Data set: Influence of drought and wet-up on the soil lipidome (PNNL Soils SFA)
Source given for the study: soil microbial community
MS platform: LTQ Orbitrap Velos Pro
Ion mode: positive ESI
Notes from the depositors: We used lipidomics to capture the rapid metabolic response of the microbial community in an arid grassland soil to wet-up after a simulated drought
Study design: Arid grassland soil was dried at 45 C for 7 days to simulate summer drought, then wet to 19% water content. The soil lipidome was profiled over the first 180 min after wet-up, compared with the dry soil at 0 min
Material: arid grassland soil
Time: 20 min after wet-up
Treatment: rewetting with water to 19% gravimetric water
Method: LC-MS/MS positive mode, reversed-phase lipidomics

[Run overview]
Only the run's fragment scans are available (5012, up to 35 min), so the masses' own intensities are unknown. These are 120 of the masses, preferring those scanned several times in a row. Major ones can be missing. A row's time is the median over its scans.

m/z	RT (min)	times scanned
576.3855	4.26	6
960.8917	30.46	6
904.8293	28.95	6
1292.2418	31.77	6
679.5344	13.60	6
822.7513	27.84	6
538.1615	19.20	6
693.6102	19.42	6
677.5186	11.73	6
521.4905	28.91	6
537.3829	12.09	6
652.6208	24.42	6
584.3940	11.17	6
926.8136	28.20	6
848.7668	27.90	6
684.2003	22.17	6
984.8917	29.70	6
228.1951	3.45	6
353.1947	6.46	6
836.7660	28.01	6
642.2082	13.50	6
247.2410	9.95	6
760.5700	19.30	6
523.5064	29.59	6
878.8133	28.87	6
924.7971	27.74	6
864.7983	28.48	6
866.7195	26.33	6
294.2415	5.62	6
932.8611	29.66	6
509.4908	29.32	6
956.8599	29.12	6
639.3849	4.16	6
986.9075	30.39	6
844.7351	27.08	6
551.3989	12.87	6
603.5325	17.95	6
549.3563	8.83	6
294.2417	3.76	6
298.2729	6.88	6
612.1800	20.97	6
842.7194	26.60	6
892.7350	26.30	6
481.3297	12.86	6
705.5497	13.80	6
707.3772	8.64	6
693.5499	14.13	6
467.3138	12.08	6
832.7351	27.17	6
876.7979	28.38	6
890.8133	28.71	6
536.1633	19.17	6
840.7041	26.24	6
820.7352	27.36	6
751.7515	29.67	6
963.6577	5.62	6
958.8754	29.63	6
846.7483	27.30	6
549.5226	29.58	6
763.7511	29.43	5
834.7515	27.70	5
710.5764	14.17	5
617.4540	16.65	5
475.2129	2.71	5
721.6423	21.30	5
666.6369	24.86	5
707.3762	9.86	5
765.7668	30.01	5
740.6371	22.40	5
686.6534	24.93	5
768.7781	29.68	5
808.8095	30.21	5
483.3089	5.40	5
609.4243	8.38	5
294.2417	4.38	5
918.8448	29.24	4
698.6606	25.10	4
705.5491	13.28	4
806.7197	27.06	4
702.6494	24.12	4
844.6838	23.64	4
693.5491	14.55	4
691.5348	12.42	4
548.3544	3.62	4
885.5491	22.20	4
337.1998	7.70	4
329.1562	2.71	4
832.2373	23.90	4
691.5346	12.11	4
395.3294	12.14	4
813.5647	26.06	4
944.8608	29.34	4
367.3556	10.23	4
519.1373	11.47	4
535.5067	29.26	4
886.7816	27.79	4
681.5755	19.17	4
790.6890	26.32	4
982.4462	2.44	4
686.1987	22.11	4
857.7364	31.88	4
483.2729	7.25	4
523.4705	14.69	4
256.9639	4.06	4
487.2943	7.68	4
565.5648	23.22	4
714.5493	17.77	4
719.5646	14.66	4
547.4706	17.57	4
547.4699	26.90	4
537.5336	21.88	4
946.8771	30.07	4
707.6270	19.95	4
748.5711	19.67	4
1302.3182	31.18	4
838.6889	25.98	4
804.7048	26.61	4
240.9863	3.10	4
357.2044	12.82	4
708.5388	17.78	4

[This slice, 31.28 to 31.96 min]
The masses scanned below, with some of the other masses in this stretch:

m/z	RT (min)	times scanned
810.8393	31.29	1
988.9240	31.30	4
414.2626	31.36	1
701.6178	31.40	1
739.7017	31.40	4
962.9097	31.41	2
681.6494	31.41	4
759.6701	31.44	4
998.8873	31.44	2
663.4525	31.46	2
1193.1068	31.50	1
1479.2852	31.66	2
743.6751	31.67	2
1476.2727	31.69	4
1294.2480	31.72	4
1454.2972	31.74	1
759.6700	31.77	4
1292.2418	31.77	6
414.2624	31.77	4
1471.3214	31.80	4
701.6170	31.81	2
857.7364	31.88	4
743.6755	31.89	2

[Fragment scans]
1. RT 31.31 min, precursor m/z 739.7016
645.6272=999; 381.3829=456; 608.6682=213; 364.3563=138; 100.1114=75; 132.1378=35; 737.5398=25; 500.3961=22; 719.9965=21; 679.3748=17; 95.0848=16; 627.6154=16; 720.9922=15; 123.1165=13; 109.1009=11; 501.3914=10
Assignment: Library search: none. Formula candidates: C49H91N2O2+, score 0.46. Fragments with one fitting formula: 100.1114 C6H14N+.

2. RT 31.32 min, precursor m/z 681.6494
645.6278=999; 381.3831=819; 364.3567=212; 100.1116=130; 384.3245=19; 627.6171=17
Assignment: Tentatively CCCCCCC(O)CCCCCCCCCCC(=O)NCCCCCCNC(=O)CCCCCCCCCCC(O)CCCCCC or a related isomer (C42H84N2O4, [M+H]+). Estimated probability 0.58. Likely class: Fatty Acyls.
Peak assignments: 100.1116: C6H14N+; 364.3567: C24H46NO+; 381.3831: C24H49N2O+; 645.6278: C42H81N2O2+ (2 H2O lost)

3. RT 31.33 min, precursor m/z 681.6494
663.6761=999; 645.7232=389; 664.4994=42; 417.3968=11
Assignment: Composition C42H85N2O4+; not identified further. This scan alone may not settle the call. Some main peaks are unassigned, so the spectrum may be mixed.

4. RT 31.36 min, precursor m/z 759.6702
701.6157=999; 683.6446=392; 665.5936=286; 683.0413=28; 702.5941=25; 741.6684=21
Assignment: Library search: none. Formula candidates: C44H92N2O5P+, score 0.14.

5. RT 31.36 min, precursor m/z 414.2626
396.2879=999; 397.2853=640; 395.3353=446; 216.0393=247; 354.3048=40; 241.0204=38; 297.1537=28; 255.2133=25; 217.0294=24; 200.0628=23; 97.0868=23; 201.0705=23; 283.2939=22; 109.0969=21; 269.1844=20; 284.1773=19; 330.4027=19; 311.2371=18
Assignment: Composition C25H36NO4+; not identified further. This scan alone may not settle the call. Some main peaks are unassigned, so the spectrum may be mixed.

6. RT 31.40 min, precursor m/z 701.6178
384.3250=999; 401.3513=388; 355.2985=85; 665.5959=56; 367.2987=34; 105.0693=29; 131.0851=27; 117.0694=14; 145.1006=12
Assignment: Tentatively CCCCCCC(O)CCCCCCCCCCC(=O)NCc1cccc(CNC(=O)CCCCCCCCCCC(O)CCCCCC)c1 or a related isomer (C44H80N2O4, [M+H]+). Estimated probability 0.53. Likely class: Fatty Acyls.
Peak assignments: 355.2985: C25H39O+; 384.3250: C26H42NO+; 401.3513: C26H45N2O+; 665.5959: C44H77N2O2+ (2 H2O lost)

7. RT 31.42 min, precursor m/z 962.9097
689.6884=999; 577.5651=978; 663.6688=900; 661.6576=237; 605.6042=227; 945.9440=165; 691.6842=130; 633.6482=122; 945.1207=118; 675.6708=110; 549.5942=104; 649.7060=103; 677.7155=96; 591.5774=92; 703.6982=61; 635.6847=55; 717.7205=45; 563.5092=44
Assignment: Tentative composition C61H120NO6+.

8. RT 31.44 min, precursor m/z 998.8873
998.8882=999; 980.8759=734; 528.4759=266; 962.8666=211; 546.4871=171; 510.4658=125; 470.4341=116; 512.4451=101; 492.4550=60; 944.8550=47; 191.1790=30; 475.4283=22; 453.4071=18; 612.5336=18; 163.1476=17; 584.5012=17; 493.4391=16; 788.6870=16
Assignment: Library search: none. No confident formula. Precursor loses H2O to 980.8759, 2 H2O to 962.8666.

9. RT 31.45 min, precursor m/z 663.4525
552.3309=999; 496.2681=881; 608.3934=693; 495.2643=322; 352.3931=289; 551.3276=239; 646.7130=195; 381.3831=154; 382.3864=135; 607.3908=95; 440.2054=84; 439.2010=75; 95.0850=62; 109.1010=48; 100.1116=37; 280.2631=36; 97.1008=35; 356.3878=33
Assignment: Composition C42H64O4P+; not identified further.

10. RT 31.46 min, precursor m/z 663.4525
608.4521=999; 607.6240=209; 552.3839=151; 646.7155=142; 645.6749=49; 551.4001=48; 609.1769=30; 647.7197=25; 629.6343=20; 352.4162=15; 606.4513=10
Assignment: Composition C42H64O4P+; not identified further. This scan alone may not settle the call. Some main peaks are unassigned, so the spectrum may be mixed.

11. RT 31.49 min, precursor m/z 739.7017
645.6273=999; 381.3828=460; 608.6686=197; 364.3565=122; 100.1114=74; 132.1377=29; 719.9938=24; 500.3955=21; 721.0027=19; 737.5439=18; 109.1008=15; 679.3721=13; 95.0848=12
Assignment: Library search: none. Formula candidates: C49H91N2O2+, score 0.44. Fragments with one fitting formula: 100.1114 C6H14N+.

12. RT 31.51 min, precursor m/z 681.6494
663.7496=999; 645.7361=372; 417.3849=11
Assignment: Composition C42H85N2O4+; not identified further. This scan alone may not settle the call. Some main peaks are unassigned, so the spectrum may be mixed.

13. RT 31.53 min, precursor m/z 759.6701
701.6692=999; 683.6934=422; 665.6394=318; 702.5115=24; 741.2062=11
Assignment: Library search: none. Formula candidates: C44H92N2O5P+, score 0.10.

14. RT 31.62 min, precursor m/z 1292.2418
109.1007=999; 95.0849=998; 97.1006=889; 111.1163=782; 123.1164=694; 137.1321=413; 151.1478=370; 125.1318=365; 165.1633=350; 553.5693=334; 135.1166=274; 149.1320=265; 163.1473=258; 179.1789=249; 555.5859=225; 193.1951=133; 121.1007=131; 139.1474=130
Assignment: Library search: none. No confident formula. Fragments with one fitting formula: 165.1633 C12H21+, 163.1473 C12H19+, 151.1478 C11H19+, 149.1320 C11H17+, 139.1474 C10H19+, 137.1321 C10H17+, 135.1166 C10H15+, 125.1318 C9H17+, 123.1164 C9H15+, 121.1007 C9H13+, 111.1163 C8H15+, 109.1007 C8H13+, 97.1006 C7H13+, 95.0849 C7H11+.

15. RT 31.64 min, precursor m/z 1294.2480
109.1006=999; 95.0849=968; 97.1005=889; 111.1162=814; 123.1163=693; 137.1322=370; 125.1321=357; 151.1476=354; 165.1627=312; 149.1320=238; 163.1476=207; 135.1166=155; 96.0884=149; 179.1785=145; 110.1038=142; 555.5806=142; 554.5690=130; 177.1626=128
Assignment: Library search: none. No confident formula. Fragments with one fitting formula: 165.1627 C12H21+, 163.1476 C12H19+, 151.1476 C11H19+, 149.1320 C11H17+, 137.1322 C10H17+, 135.1166 C10H15+, 125.1321 C9H17+, 123.1163 C9H15+, 111.1162 C8H15+, 109.1006 C8H13+, 97.1005 C7H13+, 95.0849 C7H11+.

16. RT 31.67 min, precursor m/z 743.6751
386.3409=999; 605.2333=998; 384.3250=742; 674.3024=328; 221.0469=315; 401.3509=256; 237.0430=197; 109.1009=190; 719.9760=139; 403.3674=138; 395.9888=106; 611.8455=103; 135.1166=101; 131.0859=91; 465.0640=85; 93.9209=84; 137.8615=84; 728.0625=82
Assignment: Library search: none. No confident formula. Fragments with one fitting formula: 135.1166 C10H15+, 109.1009 C8H13+.

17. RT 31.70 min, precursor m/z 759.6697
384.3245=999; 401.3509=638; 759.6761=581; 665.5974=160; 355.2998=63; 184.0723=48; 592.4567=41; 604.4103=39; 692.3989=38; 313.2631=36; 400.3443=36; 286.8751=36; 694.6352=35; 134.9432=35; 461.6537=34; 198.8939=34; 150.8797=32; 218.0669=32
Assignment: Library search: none. Formula candidates: C44H92N2O5P+, score 0.12.

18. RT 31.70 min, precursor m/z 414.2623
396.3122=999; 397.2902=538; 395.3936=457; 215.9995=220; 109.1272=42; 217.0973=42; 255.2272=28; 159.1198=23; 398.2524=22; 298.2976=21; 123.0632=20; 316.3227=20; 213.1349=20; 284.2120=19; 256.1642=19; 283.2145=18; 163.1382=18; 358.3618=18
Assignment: Composition C25H36NO4+; not identified further. This scan alone may not settle the call. Some main peaks are unassigned, so the spectrum may be mixed.

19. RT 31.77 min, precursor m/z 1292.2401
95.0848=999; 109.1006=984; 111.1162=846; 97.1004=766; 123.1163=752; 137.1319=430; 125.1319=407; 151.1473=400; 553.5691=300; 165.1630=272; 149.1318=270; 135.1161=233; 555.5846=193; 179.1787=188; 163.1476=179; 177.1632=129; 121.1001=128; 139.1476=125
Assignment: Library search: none. No confident formula. Fragments with one fitting formula: 165.1630 C12H21+, 163.1476 C12H19+, 151.1473 C11H19+, 149.1318 C11H17+, 139.1476 C10H19+, 137.1319 C10H17+, 135.1161 C10H15+, 125.1319 C9H17+, 123.1163 C9H15+, 121.1001 C9H13+, 111.1162 C8H15+, 109.1006 C8H13+, 97.1004 C7H13+, 95.0848 C7H11+.

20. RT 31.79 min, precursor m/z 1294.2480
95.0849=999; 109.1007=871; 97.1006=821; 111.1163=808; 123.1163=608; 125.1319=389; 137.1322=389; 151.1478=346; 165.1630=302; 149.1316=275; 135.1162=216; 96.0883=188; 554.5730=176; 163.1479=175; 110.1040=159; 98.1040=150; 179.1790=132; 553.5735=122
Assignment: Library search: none. No confident formula. Fragments with one fitting formula: 165.1630 C12H21+, 163.1479 C12H19+, 151.1478 C11H19+, 149.1316 C11H17+, 137.1322 C10H17+, 135.1162 C10H15+, 125.1319 C9H17+, 123.1163 C9H15+, 111.1163 C8H15+, 109.1007 C8H13+, 97.1006 C7H13+, 95.0849 C7H11+.

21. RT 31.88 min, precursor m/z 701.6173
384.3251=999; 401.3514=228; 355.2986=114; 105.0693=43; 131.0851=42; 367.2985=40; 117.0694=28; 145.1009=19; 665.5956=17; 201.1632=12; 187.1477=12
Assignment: Tentatively CCCCCCC(O)CCCCCCCCCCC(=O)NCc1cccc(CNC(=O)CCCCCCCCCCC(O)CCCCCC)c1 or a related isomer (C44H80N2O4, [M+H]+). Estimated probability 0.53. Likely class: Fatty Acyls.
Peak assignments: 105.0693: C8H9+; 131.0851: C10H11+; 355.2986: C25H39O+; 367.2985: C26H39O+; 384.3251: C26H42NO+; 401.3514: C26H45N2O+

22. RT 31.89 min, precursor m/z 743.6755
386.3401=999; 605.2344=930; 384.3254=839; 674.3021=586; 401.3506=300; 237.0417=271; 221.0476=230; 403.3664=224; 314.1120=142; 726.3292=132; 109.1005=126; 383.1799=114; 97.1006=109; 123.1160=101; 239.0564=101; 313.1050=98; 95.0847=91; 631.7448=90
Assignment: Tentative composition C49H88N2NaO+. This scan alone may not settle the call. Estimated probability 0.80.
Peak assignments: 95.0847: C7H11+; 97.1006: C7H13+; 109.1005: C8H13+; 123.1160: C9H15+; 384.3254: C26H42NO+; 386.3401: C26H44NO+

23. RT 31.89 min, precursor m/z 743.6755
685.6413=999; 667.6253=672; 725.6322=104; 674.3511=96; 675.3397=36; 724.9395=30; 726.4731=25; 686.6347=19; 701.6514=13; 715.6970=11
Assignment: Tentative composition C49H88N2NaO+. This scan alone may not settle the call.

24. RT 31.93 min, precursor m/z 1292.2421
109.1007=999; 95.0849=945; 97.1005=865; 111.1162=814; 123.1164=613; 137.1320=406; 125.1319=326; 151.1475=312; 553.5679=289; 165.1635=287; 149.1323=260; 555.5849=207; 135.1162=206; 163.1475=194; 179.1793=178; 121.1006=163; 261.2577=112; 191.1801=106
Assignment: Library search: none. No confident formula. Fragments with one fitting formula: 165.1635 C12H21+, 163.1475 C12H19+, 151.1475 C11H19+, 149.1323 C11H17+, 137.1320 C10H17+, 135.1162 C10H15+, 125.1319 C9H17+, 123.1164 C9H15+, 121.1006 C9H13+, 111.1162 C8H15+, 109.1007 C8H13+, 97.1005 C7H13+, 95.0849 C7H11+.

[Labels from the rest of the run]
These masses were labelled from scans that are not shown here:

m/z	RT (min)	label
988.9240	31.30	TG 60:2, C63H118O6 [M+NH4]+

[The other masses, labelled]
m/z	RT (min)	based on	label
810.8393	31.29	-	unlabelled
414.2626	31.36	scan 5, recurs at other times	probably C25H36NO4+ (the spectrum may be mixed) (perhaps background, or a peak's tail)
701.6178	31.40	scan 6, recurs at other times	tentatively CCCCCCC(O)CCCCCCCCCCC(=O)NCc1cccc(CNC(=O)CCCCCCCCCCC(O)CCCCCC)c1 or an isomer, C44H80N2O4 [M+H]+, usually a lab contaminant (perhaps background, or a peak's tail)
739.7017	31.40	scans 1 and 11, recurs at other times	unlabelled (perhaps background, or a peak's tail)
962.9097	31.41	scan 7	tentatively C61H120NO6+
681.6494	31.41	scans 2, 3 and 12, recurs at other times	tentatively CCCCCCC(O)CCCCCCCCCCC(=O)NCCCCCCNC(=O)CCCCCCCCCCC(O)CCCCCC or an isomer, C42H84N2O4 [M+H]+, usually a lab contaminant (perhaps background, or a peak's tail)
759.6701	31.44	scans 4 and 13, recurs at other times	unlabelled (perhaps background, or a peak's tail)
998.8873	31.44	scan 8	unlabelled
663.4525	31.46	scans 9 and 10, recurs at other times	probably C42H64O4P+ (perhaps background, or a peak's tail)
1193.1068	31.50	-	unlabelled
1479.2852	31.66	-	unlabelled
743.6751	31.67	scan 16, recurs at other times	unlabelled (perhaps background, or a peak's tail)
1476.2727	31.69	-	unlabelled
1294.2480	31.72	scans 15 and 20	unlabelled
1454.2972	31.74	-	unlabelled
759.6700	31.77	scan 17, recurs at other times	unlabelled (perhaps background, or a peak's tail)
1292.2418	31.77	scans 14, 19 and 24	unlabelled
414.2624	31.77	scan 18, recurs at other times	probably C25H36NO4+ (the spectrum may be mixed) (perhaps background, or a peak's tail)
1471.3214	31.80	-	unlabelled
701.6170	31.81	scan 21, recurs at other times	tentatively CCCCCCC(O)CCCCCCCCCCC(=O)NCc1cccc(CNC(=O)CCCCCCCCCCC(O)CCCCCC)c1 or an isomer, C44H80N2O4 [M+H]+, usually a lab contaminant (perhaps background, or a peak's tail)
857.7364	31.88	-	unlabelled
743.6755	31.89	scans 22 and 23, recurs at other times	tentatively C49H88N2NaO+ (perhaps background, or a peak's tail)